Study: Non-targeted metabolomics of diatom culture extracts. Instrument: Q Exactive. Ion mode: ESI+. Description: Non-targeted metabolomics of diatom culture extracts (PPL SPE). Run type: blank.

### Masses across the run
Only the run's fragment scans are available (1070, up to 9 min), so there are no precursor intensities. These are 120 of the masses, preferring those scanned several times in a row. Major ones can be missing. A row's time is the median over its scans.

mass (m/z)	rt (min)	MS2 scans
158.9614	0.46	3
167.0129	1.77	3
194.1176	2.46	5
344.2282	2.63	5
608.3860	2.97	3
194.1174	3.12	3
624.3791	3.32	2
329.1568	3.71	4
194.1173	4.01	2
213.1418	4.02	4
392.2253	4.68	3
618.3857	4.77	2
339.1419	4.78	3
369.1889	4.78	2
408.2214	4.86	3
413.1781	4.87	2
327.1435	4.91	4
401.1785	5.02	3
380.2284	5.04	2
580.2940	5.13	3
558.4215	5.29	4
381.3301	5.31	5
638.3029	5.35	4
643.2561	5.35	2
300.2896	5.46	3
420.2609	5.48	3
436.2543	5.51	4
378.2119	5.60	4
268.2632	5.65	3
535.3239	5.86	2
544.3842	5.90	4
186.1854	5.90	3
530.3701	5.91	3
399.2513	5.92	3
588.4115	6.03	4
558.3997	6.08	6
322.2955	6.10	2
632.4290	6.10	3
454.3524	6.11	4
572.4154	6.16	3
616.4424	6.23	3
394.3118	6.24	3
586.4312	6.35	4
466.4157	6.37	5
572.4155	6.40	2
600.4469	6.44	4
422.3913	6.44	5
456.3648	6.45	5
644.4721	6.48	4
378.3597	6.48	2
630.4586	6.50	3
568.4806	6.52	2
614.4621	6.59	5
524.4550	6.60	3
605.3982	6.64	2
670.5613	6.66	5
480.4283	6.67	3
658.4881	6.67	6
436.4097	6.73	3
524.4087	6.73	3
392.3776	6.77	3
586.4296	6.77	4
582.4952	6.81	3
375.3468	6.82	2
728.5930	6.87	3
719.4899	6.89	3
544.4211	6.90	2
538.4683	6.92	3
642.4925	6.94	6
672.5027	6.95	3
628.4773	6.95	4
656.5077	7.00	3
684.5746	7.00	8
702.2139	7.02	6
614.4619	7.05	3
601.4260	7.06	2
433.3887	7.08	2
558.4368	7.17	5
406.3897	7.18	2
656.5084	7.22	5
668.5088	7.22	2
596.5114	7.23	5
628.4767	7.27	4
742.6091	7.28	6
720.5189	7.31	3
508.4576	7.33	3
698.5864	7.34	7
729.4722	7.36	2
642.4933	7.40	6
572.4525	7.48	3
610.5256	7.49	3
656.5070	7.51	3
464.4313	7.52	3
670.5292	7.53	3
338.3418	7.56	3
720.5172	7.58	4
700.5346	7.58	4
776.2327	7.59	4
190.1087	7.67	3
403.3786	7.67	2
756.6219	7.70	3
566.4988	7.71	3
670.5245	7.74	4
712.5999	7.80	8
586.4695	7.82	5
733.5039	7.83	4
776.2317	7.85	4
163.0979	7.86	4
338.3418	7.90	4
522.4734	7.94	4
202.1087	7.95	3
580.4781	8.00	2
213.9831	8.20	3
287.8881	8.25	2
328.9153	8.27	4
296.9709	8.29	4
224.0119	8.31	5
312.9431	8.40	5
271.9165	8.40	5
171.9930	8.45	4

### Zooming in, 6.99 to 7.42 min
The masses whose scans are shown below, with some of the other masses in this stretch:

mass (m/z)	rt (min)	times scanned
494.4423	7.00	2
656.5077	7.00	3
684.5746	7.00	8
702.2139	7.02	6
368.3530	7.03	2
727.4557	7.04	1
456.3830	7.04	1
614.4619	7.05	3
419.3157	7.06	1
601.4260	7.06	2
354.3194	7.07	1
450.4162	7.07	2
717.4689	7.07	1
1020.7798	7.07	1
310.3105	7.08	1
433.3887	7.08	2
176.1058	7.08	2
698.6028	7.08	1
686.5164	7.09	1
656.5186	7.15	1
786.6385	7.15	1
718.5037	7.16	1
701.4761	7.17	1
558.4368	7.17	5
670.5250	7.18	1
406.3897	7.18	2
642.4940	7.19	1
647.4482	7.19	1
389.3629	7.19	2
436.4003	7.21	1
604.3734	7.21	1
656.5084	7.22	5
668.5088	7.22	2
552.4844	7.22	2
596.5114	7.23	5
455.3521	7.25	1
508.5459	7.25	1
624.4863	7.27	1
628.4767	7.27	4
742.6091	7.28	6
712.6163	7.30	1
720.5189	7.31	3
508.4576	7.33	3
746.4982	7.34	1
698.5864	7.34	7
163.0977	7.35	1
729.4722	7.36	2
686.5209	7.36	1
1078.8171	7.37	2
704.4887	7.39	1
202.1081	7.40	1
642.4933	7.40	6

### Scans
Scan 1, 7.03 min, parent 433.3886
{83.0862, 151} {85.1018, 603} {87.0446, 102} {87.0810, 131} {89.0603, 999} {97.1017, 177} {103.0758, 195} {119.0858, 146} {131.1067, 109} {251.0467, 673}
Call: Likely formula C25H52O5 ([M+H]+, ion C25H53O5+). Estimated probability 0.86. Likely class: Organooxygen compounds. This scan alone may not settle the call.
Possible structures for C25H52O5 [M+H]+ (probability):
  CCCCCCCCCCCCCOCC(C)OCC(C)OCC(C)OCC(C)O (in silico), p=0.15
  none of these, p=0.85
Peak assignments:
  131.1067 = C7H15O2+
  119.0858 = C9H11+
  103.0758 = C5H11O2+
  97.1017 = C7H13+
  87.0810 = C5H11O+
  87.0446 = C4H7O2+
  85.1018 = C6H13+
  83.0862 = C6H11+

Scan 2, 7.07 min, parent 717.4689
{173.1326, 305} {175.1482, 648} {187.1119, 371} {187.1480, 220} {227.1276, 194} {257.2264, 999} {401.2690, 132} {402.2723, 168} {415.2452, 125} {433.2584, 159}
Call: Small ions: 173.1326 C13H17+.

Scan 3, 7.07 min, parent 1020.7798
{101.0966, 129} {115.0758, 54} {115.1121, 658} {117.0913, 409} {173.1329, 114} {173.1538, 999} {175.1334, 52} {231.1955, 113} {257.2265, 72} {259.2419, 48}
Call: Ion formula probably C52H110NO17+. Estimated probability 0.64.
Possible structures for C52H106O17 [M+NH4]+ (probability):
  CCCCOCC(C)OCC(C)OCC(C)OCC(C)OCC(C)OCC(C)OCC(C)OCC(C)OCC(C)OCC(C)OCC(C)OCC(C)OCC(C)OCC(C)OCC(C)OCC(C)O, p=0.48
  none of these, p=0.52
Peak assignments:
  259.2419 = C19H31+
  257.2265 = C19H29+
  231.1955 = C13H27O3+
  175.1334 = C9H19O3+
  173.1538 = C10H21O2+
  173.1329 = C13H17+
  117.0913 = C6H13O2+
  115.1121 = C7H15O+
  115.0758 = C6H11O2+
  101.0966 = C6H13O+

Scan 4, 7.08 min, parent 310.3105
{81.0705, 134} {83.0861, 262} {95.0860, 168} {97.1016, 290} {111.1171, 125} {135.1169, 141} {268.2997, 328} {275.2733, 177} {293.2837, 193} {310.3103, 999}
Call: Tentatively the lipid FA 20:1 amide (C20H39NO, [M+H]+). Estimated probability 0.58.
Peak assignments:
  310.3103 = precursor
  293.2837 = C20H37O+ (loss of NH3)
  275.2733 = C20H35+ (loss of H2O + NH3)
  268.2997 = C18H38N+ (loss of C2H2O)
  135.1169 = C10H15+
  111.1171 = C8H15+
  97.1016 = C7H13+
  95.0860 = C7H11+
  83.0861 = C6H11+
  81.0705 = C6H9+

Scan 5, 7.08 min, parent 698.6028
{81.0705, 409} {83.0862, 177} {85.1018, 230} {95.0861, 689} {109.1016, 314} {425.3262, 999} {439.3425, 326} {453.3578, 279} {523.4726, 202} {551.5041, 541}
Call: Small ions: 109.1016 C8H13+, 95.0861 C7H11+, 85.1018 C6H13+, 83.0862 C6H11+, 81.0705 C6H9+.

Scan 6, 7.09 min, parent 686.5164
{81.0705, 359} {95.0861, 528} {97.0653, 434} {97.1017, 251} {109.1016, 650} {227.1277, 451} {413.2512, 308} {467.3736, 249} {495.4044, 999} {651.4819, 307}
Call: Mass differences fit H2O + NH3 to 651.4819. Small ions: 109.1016 C8H13+, 97.1017 C7H13+, 97.0653 C6H9O+, 95.0861 C7H11+, 81.0705 C6H9+.

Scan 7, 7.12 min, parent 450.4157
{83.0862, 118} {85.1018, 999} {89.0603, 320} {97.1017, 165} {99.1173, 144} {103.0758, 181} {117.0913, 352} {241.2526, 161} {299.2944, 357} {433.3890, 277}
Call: Appears at about the same time as scan 1, and together they fit one molecule, C25H52O5, as [M+H]+ there and [M+NH4]+ here. The ion is then C25H56NO5+.
Peak assignments:
  433.3890 = C25H53O5+ (loss of NH3)
  241.2526 = C16H33O+
  117.0913 = C6H13O2+
  103.0758 = C5H11O2+
  99.1173 = C7H15+
  97.1017 = C7H13+
  85.1018 = C6H13+
  83.0862 = C6H11+

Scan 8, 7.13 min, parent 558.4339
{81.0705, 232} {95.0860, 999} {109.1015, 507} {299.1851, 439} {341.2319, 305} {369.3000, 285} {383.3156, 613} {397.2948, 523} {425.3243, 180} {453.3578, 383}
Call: Ion formula probably C31H60NO7+.
Peak assignments:
  453.3578 = C27H49O5+
  397.2948 = C23H41O5+
  383.3156 = C23H43O4+
  369.3000 = C22H41O4+
  341.2319 = C19H33O5+
  299.1851 = C16H27O5+
  109.1015 = C8H13+
  95.0860 = C7H11+
  81.0705 = C6H9+

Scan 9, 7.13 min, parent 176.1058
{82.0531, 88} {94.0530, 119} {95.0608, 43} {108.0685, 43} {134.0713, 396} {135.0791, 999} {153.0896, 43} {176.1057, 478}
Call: Ion formula probably C11H14NO+. The call may need more than this one scan.

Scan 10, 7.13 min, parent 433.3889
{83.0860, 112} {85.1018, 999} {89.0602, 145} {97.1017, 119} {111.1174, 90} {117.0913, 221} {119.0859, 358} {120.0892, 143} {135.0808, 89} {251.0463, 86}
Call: Likely formula C25H52O5 ([M+H]+, ion C25H53O5+). Estimated probability 0.92.
Possible structures for C25H52O5 [M+H]+ (probability):
  CCCCCCCCCCCCCOCC(C)OCC(C)OCC(C)OCC(C)O (in silico), p=0.19
  none of these, p=0.81
Peak assignments:
  135.0808 = C9H11O+
  119.0859 = C9H11+
  117.0913 = C6H13O2+
  111.1174 = C8H15+
  97.1017 = C7H13+
  85.1018 = C6H13+
  83.0860 = C6H11+

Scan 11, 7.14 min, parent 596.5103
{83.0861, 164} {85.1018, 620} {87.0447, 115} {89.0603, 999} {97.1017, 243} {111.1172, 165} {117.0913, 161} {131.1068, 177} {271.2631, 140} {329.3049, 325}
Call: Tentatively CCCCCCCCCCCCCCCOCC(C)OCC(C)OCC(C)OCCOCCOCCOCCO or a related isomer (C32H66O8, [M+NH4]+). Estimated probability 0.51. Likely class: Organooxygen compounds.
Peak assignments:
  271.2631 = C17H35O2+
  131.1068 = C7H15O2+
  117.0913 = C6H13O2+
  111.1172 = C8H15+
  97.1017 = C7H13+
  87.0447 = C4H7O2+
  85.1018 = C6H13+
  83.0861 = C6H11+

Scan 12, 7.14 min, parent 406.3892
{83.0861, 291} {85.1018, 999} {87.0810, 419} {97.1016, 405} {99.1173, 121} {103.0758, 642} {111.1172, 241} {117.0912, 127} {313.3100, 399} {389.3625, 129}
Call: Likely formula C23H48O4 ([M+NH4]+, ion C23H52NO4+). Estimated probability 0.90.
Possible structures for C23H48O4 [M+NH4]+ (probability):
  CCCCCCCCCCCCCCOCC(C)OCC(C)OCC(C)O, p=0.22
  2-[2-(2-tetradecoxypropoxy)propoxy]propan-1-ol, CCCCCCCCCCCCCCOC(C)COC(C)COC(C)CO, p=0.03
  none of these, p=0.75
Peak assignments:
  389.3625 = C23H49O4+ (loss of NH3)
  313.3100 = C20H41O2+
  117.0912 = C6H13O2+
  111.1172 = C8H15+
  103.0758 = C5H11O2+
  99.1173 = C7H15+
  97.1016 = C7H13+
  87.0810 = C5H11O+
  85.1018 = C6H13+
  83.0861 = C6H11+

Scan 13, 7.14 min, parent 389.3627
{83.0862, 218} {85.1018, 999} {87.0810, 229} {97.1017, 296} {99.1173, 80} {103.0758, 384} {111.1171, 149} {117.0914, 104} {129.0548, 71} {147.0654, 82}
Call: Comes out with scan 12, and together they fit one molecule, C23H48O4, as [M+NH4]+ there and [M+H]+ here. That would make the ion C23H49O4+.
Peak assignments:
  117.0914 = C6H13O2+
  111.1171 = C8H15+
  103.0758 = C5H11O2+
  99.1173 = C7H15+
  97.1017 = C7H13+
  87.0810 = C5H11O+
  85.1018 = C6H13+
  83.0862 = C6H11+

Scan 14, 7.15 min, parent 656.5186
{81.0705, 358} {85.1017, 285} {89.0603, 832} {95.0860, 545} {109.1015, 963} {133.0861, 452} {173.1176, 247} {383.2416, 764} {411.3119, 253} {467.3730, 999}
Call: Small ions: 109.1015 C8H13+, 95.0860 C7H11+, 89.0603 C4H9O2+, 85.1017 C6H13+, 81.0705 C6H9+. Often a marker: 89.0603 (polyethylene glycol unit); isomers are possible.

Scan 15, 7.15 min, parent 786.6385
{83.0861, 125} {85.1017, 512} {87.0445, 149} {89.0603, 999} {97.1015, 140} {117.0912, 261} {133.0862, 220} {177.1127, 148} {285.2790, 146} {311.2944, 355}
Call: Small ions: 97.1015 C7H13+, 89.0603 C4H9O2+, 87.0445 C4H7O2+, 85.1017 C6H13+, 83.0861 C6H11+. Often a marker: 89.0603 (polyethylene glycol unit); isomers are possible.

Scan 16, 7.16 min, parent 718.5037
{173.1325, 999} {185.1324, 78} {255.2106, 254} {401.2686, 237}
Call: Likely formula C45H64O6 ([M+NH4]+, ion C45H68NO6+). Estimated probability 0.99. Likely class: Prenol lipids.
Possible structures for C45H64O6 [M+NH4]+ (probability):
  CC(C)c1ccc2c(c1)CCC1C(C)(C(=O)OCC(CO)(CO)COC(=O)C3(C)CCCC4(C)c5ccc(C(C)C)cc5CCC34)CCCC21C, p=0.47
  CC(C)c1ccc2c(c1)CCC1CC(C)(C(=O)OCC(CO)(CO)COC(=O)C3(C)CCC4(C)c5ccc(C(C)C)cc5CCC4C3)CCC21C, p=0.10
  CC(C)c1ccc2c(c1)CCC1C(C)C(C(=O)OCC(CO)(CO)COC(=O)C3(C)CCCC4(C)c5ccc(C(C)C)cc5CCC34)CCC21C, p=0.06
  none of these, p=0.37
Peak assignments:
  401.2686 = C25H37O4+
  255.2106 = C19H27+
  185.1324 = C14H17+
  173.1325 = C13H17+

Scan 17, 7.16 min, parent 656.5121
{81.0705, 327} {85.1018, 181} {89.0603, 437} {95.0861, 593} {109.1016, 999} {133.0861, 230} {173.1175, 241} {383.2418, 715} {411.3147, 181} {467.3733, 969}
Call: Ion formula probably C37H70NO8+.
Peak assignments:
  467.3733 = C28H51O5+
  173.1175 = C9H17O3+
  109.1016 = C8H13+
  95.0861 = C7H11+
  85.1018 = C6H13+
  81.0705 = C6H9+

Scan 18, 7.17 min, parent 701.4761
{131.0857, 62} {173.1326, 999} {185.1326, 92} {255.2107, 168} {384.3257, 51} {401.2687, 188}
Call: Appears at about the same time as scan 16, and the two masses fit one molecule, C45H64O6, as [M+NH4]+ there and [M+H]+ here. So this ion is probably C45H65O6+.
Possible structures for C45H64O6 [M+H]+ (probability):
  CC(C)c1ccc2c(c1)CCC1C(C)(C(=O)OCC(CO)(CO)COC(=O)C3(C)CCCC4(C)c5ccc(C(C)C)cc5CCC34)CCCC21C, p=0.49
  CC(C)c1ccc2c(c1)CCC1CC(C)(C(=O)OCC(CO)(CO)COC(=O)C3(C)CCC4(C)c5ccc(C(C)C)cc5CCC4C3)CCC21C, p=0.08
  CC(C)c1ccc2c(c1)CCC1C(C)C(C(=O)OCC(CO)(CO)COC(=O)C3(C)CCCC4(C)c5ccc(C(C)C)cc5CCC34)CCC21C, p=0.04
  none of these, p=0.39
Peak assignments:
  401.2687 = C25H37O4+
  255.2107 = C19H27+
  185.1326 = C14H17+
  173.1326 = C13H17+
  131.0857 = C10H11+

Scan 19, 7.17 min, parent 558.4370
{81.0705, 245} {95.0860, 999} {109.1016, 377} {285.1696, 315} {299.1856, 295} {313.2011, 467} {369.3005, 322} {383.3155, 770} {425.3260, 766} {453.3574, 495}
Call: Ion formula probably C31H60NO7+.
Peak assignments:
  453.3574 = C27H49O5+
  425.3260 = C25H45O5+
  383.3155 = C23H43O4+
  369.3005 = C22H41O4+
  313.2011 = C17H29O5+
  299.1856 = C16H27O5+
  285.1696 = C15H25O5+
  109.1016 = C8H13+
  95.0860 = C7H11+
  81.0705 = C6H9+

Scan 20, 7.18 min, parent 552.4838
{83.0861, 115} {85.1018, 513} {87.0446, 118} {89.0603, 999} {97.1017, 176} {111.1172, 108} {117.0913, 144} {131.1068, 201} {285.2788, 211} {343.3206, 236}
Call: Likely formula C30H62O7 ([M+NH4]+, ion C30H66NO7+). Estimated probability 0.93.
Possible structures for C30H62O7 [M+NH4]+ (probability):
  CCCCCCCCCCCCCCOCC(C)OCC(C)OCC(C)OCC(C)OCCOCCO, p=0.07
  CCCCCCCCCCCCCCOCCOCCOCC(C)OCC(C)OCC(C)OCC(C)O (in silico), p=0.04
  none of these, p=0.89
Peak assignments:
  285.2788 = C18H37O2+
  131.1068 = C7H15O2+
  117.0913 = C6H13O2+
  111.1172 = C8H15+
  97.1017 = C7H13+
  87.0446 = C4H7O2+
  85.1018 = C6H13+
  83.0861 = C6H11+

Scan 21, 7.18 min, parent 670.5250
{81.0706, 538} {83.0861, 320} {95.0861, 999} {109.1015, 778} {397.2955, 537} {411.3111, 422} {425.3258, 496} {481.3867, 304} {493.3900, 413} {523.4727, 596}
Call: Ion formula probably C38H72NO8+.
Peak assignments:
  523.4727 = C33H63O4+
  493.3900 = C30H53O5+
  425.3258 = C25H45O5+
  411.3111 = C24H43O5+
  397.2955 = C23H41O5+
  109.1015 = C8H13+
  95.0861 = C7H11+
  83.0861 = C6H11+
  81.0706 = C6H9+

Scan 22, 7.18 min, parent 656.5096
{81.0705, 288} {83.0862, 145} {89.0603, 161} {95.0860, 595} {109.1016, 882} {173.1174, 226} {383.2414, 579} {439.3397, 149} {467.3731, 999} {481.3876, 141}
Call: Ion formula probably C37H70NO8+.
Peak assignments:
  467.3731 = C28H51O5+
  173.1174 = C9H17O3+
  109.1016 = C8H13+
  95.0860 = C7H11+
  83.0862 = C6H11+
  81.0705 = C6H9+

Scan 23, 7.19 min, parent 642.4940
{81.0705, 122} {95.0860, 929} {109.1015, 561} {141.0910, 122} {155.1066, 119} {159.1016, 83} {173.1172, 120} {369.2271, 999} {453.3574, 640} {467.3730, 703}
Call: Likely formula C36H64O8 ([M+NH4]+, ion C36H68NO8+). Estimated probability 0.80.
Peak assignments:
  467.3730 = C28H51O5+
  453.3574 = C27H49O5+
  369.2271 = C20H33O6+
  173.1172 = C9H17O3+
  159.1016 = C8H15O3+
  155.1066 = C9H15O2+
  141.0910 = C8H13O2+
  109.1015 = C8H13+
  95.0860 = C7H11+
  81.0705 = C6H9+

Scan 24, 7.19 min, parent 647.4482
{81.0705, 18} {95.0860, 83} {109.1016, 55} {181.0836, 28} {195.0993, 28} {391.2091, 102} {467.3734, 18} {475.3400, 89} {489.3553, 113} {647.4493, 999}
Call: Appears at about the same time as scan 23, and together they fit one molecule, C36H64O8, as [M+NH4]+ there and [M+Na]+ here. The ion is then C36H64NaO8+.
Peak assignments:
  647.4493 = precursor
  489.3553 = C28H50NaO5+
  475.3400 = C27H48NaO5+
  391.2091 = C20H32NaO6+
  195.0993 = C9H16NaO3+
  181.0836 = C8H14NaO3+
  109.1016 = C8H13+
  95.0860 = C7H11+
  81.0705 = C6H9+

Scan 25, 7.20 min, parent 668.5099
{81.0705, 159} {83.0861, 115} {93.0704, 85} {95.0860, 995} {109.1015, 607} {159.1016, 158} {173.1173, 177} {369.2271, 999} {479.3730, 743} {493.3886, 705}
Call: Ion formula probably C38H70NO8+.
Peak assignments:
  493.3886 = C30H53O5+
  479.3730 = C29H51O5+
  369.2271 = C20H33O6+
  173.1173 = C9H17O3+
  159.1016 = C8H15O3+
  109.1015 = C8H13+
  95.0860 = C7H11+
  93.0704 = C7H9+
  83.0861 = C6H11+
  81.0705 = C6H9+

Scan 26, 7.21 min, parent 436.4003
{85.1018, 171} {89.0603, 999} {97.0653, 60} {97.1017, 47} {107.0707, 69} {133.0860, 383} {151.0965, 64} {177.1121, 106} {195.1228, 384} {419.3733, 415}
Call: Likely 2-[2-[2-(2-hexadecoxyethoxy)ethoxy]ethoxy]ethanol, CCCCCCCCCCCCCCCCOCCOCCOCCOCCO or a close isomer (C24H50O5, [M+NH4]+). Estimated probability 0.72. Likely class: Organooxygen compounds.
Peak assignments:
  419.3733 = C24H51O5+ (loss of NH3)
  195.1228 = C8H19O5+
  151.0965 = C6H15O4+
  107.0707 = C4H11O3+
  97.1017 = C7H13+
  97.0653 = C6H9O+
  85.1018 = C6H13+

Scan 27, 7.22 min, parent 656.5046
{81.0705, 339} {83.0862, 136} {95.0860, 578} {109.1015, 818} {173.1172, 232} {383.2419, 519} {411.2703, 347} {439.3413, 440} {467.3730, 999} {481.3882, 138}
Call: Ion formula probably C37H70NO8+.
Peak assignments:
  481.3882 = C29H53O5+
  467.3730 = C28H51O5+
  439.3413 = C26H47O5+
  383.2419 = C21H35O6+
  173.1172 = C9H17O3+
  109.1015 = C8H13+
  95.0860 = C7H11+
  83.0862 = C6H11+
  81.0705 = C6H9+

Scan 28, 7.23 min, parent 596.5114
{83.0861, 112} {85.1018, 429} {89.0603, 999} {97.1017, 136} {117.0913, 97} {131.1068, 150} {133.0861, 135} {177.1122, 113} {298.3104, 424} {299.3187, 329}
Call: Ion formula probably C32H70NO8+. Estimated probability 0.78.
Peak assignments:
  298.3104 = C19H40NO+
  131.1068 = C7H15O2+
  117.0913 = C6H13O2+
  97.1017 = C7H13+
  85.1018 = C6H13+
  83.0861 = C6H11+

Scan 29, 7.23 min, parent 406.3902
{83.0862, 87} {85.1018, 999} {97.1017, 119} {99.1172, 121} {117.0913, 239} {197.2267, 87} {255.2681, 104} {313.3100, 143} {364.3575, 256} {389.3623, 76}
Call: Likely formula C23H48O4 ([M+NH4]+, ion C23H52NO4+). Estimated probability 0.93.
Possible structures for C23H48O4 [M+NH4]+ (probability):
  CCCCCCCCCCCCCCOCC(C)OCC(C)OCC(C)O, p=0.23
  2-[2-(2-tetradecoxypropoxy)propoxy]propan-1-ol, CCCCCCCCCCCCCCOC(C)COC(C)COC(C)CO, p=0.03
  none of these, p=0.74
Peak assignments:
  389.3623 = C23H49O4+ (loss of NH3)
  313.3100 = C20H41O2+
  197.2267 = C14H29+
  117.0913 = C6H13O2+
  99.1172 = C7H15+
  97.1017 = C7H13+
  85.1018 = C6H13+
  83.0862 = C6H11+

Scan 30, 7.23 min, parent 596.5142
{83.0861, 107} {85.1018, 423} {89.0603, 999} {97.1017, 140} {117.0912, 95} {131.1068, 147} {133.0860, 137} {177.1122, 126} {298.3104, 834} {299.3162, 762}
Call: Ion formula probably C32H70NO8+. Estimated probability 0.78.
Peak assignments:
  298.3104 = C19H40NO+
  131.1068 = C7H15O2+
  117.0912 = C6H13O2+
  97.1017 = C7H13+
  85.1018 = C6H13+
  83.0861 = C6H11+

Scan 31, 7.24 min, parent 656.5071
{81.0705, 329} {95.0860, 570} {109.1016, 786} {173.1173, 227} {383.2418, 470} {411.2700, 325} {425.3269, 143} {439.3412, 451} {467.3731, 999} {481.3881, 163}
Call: Ion formula probably C37H70NO8+.
Peak assignments:
  481.3881 = C29H53O5+
  467.3731 = C28H51O5+
  439.3412 = C26H47O5+
  425.3269 = C25H45O5+
  173.1173 = C9H17O3+
  109.1016 = C8H13+
  95.0860 = C7H11+
  81.0705 = C6H9+

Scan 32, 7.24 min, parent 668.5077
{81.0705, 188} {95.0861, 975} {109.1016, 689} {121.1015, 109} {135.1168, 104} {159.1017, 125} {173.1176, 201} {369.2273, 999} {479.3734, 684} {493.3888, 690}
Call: Ion formula probably C38H70NO8+.
Peak assignments:
  493.3888 = C30H53O5+
  479.3734 = C29H51O5+
  369.2273 = C20H33O6+
  173.1176 = C9H17O3+
  159.1017 = C8H15O3+
  135.1168 = C10H15+
  121.1015 = C9H13+
  109.1016 = C8H13+
  95.0861 = C7H11+
  81.0705 = C6H9+

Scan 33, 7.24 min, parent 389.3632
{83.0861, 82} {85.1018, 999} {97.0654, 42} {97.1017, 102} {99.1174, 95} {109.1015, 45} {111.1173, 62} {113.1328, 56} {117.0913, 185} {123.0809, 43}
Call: Comes out with scan 12, and together they fit one molecule, C23H48O4, as [M+NH4]+ there and [M+H]+ here. The ion is then C23H49O4+.
Possible structures for C23H48O4 [M+H]+ (probability):
  CCCCCCCCCCCCCCOCC(C)OCC(C)OCC(C)O, p=0.06
  2-[2-(2-heptadecoxyethoxy)ethoxy]ethanol, CCCCCCCCCCCCCCCCCOCCOCCOCCO, p=0.04
  none of these, p=0.90
Peak assignments:
  123.0809 = C8H11O+
  117.0913 = C6H13O2+
  113.1328 = C8H17+
  111.1173 = C8H15+
  109.1015 = C8H13+
  99.1174 = C7H15+
  97.1017 = C7H13+
  97.0654 = C6H9O+
  85.1018 = C6H13+
  83.0861 = C6H11+

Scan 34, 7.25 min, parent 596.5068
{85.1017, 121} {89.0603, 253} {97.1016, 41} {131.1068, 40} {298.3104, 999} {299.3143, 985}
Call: Ion formula probably C32H70NO8+. This scan alone may not settle the call. Estimated probability 0.77.
Peak assignments:
  298.3104 = C19H40NO+
  131.1068 = C7H15O2+
  97.1016 = C7H13+
  85.1017 = C6H13+

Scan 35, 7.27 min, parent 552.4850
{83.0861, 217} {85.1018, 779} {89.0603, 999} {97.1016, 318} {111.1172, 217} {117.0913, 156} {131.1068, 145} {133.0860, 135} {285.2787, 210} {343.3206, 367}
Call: Likely formula C30H62O7 ([M+NH4]+, ion C30H66NO7+). Estimated probability 0.92. Likely class: Organooxygen compounds.
Possible structures for C30H62O7 [M+NH4]+ (probability):
  CCCCCCCCCCCCCCOCC(C)OCC(C)OCC(C)OCC(C)OCCOCCO, p=0.07
  CCCCCCCCCCCCCCOCCOCCOCC(C)OCC(C)OCC(C)OCC(C)O (in silico), p=0.04
  none of these, p=0.89
Peak assignments:
  285.2787 = C18H37O2+
  131.1068 = C7H15O2+
  117.0913 = C6H13O2+
  111.1172 = C8H15+
  97.1016 = C7H13+
  85.1018 = C6H13+
  83.0861 = C6H11+

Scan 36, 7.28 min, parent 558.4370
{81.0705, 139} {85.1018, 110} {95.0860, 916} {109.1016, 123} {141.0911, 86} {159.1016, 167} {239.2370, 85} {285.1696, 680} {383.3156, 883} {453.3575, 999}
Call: Ion formula probably C31H60NO7+.
Peak assignments:
  453.3575 = C27H49O5+
  383.3156 = C23H43O4+
  285.1696 = C15H25O5+
  239.2370 = C16H31O+
  159.1016 = C8H15O3+
  141.0911 = C8H13O2+
  109.1016 = C8H13+
  95.0860 = C7H11+
  85.1018 = C6H13+
  81.0705 = C6H9+

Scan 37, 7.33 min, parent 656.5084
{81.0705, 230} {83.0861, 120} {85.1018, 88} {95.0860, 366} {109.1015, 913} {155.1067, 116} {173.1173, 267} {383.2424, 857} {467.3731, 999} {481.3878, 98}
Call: Ion formula probably C37H70NO8+.
Peak assignments:
  481.3878 = C29H53O5+
  467.3731 = C28H51O5+
  383.2424 = C21H35O6+
  173.1173 = C9H17O3+
  155.1067 = C9H15O2+
  109.1015 = C8H13+
  95.0860 = C7H11+
  85.1018 = C6H13+
  83.0861 = C6H11+
  81.0705 = C6H9+

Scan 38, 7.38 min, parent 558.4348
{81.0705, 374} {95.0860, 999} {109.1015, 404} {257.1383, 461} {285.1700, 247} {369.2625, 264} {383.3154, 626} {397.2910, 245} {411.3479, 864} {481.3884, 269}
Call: Ion formula probably C31H60NO7+.
Peak assignments:
  481.3884 = C29H53O5+ (loss of C2H7NO2)
  411.3479 = C25H47O4+
  383.3154 = C23H43O4+
  285.1700 = C15H25O5+
  257.1383 = C13H21O5+
  109.1015 = C8H13+
  95.0860 = C7H11+
  81.0705 = C6H9+

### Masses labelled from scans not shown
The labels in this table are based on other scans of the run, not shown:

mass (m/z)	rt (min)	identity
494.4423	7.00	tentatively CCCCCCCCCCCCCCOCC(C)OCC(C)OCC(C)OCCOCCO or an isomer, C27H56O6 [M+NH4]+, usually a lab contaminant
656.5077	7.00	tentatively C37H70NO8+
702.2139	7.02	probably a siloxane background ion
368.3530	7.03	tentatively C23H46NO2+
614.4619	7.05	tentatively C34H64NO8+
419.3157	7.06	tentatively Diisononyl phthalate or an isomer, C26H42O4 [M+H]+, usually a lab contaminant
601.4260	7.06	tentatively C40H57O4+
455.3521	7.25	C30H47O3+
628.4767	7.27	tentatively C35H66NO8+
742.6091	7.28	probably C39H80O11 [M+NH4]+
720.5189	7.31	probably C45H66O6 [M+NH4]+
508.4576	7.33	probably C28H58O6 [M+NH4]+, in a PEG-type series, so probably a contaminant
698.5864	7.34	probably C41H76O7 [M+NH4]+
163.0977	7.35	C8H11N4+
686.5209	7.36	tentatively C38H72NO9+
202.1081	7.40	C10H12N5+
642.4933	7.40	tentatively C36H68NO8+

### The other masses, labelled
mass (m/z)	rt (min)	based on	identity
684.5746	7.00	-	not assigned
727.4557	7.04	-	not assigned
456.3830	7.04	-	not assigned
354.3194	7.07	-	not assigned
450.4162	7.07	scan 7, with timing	probably [M+NH4]+ of the molecule that gives 433.3887 (C25H52O5)
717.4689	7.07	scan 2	not assigned
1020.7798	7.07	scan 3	tentatively C52H110NO17+
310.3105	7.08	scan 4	tentatively FA 20:1 amide, C20H39NO [M+H]+
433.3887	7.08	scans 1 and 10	probably C25H52O5 [M+H]+
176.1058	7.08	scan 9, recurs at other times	tentatively C11H14NO+ (perhaps background, or a peak's tail)
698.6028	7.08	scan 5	not assigned
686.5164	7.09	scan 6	not assigned
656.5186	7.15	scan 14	not assigned
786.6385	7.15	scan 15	not assigned
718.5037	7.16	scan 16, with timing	probably [M+NH4]+ of the molecule that gives 701.4761 (C45H64O6)
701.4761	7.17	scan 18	probably C45H64O6 [M+H]+
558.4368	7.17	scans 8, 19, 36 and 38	tentatively C31H60NO7+
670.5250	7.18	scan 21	tentatively C38H72NO8+
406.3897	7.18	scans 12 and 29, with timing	probably [M+NH4]+ of the molecule that gives 389.3629 (C23H48O4)
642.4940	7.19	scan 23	probably C36H64O8 [M+NH4]+
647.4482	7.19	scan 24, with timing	probably [M+Na]+ of the molecule that gives 642.4940 (C36H64O8)
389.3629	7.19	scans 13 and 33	probably C23H48O4 [M+H]+
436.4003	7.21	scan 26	likely 2-[2-[2-(2-hexadecoxyethoxy)ethoxy]ethoxy]ethanol or an isomer, C24H50O5 [M+NH4]+, usually a lab contaminant
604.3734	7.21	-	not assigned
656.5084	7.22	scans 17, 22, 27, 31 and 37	tentatively C37H70NO8+
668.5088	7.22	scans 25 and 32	tentatively C38H70NO8+
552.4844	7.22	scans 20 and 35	probably C30H62O7 [M+NH4]+, in a PEG-type series, so probably a contaminant
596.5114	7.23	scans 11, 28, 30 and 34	tentatively CCCCCCCCCCCCCCCOCC(C)OCC(C)OCC(C)OCCOCCOCCOCCO or an isomer, C32H66O8 [M+NH4]+, usually a lab contaminant
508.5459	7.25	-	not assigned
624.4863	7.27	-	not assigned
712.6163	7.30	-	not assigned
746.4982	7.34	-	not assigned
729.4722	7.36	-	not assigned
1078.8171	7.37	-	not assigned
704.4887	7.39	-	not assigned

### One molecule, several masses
- At 7.08 min, 2 masses probably come from one molecule, C25H52O5: 433.3887 [M+H]+ and 450.4162 [M+NH4]+.
- At 7.17 min, 2 masses probably come from one molecule, C45H64O6: 701.4761 [M+H]+ and 718.5037 [M+NH4]+.
- At 7.19 min, 2 masses probably come from one molecule, C36H64O8: 642.4940 [M+NH4]+ and 647.4482 [M+Na]+.
- At 7.19 min, 2 masses probably come from one molecule, C23H48O4: 389.3629 [M+H]+ and 406.3897 [M+NH4]+.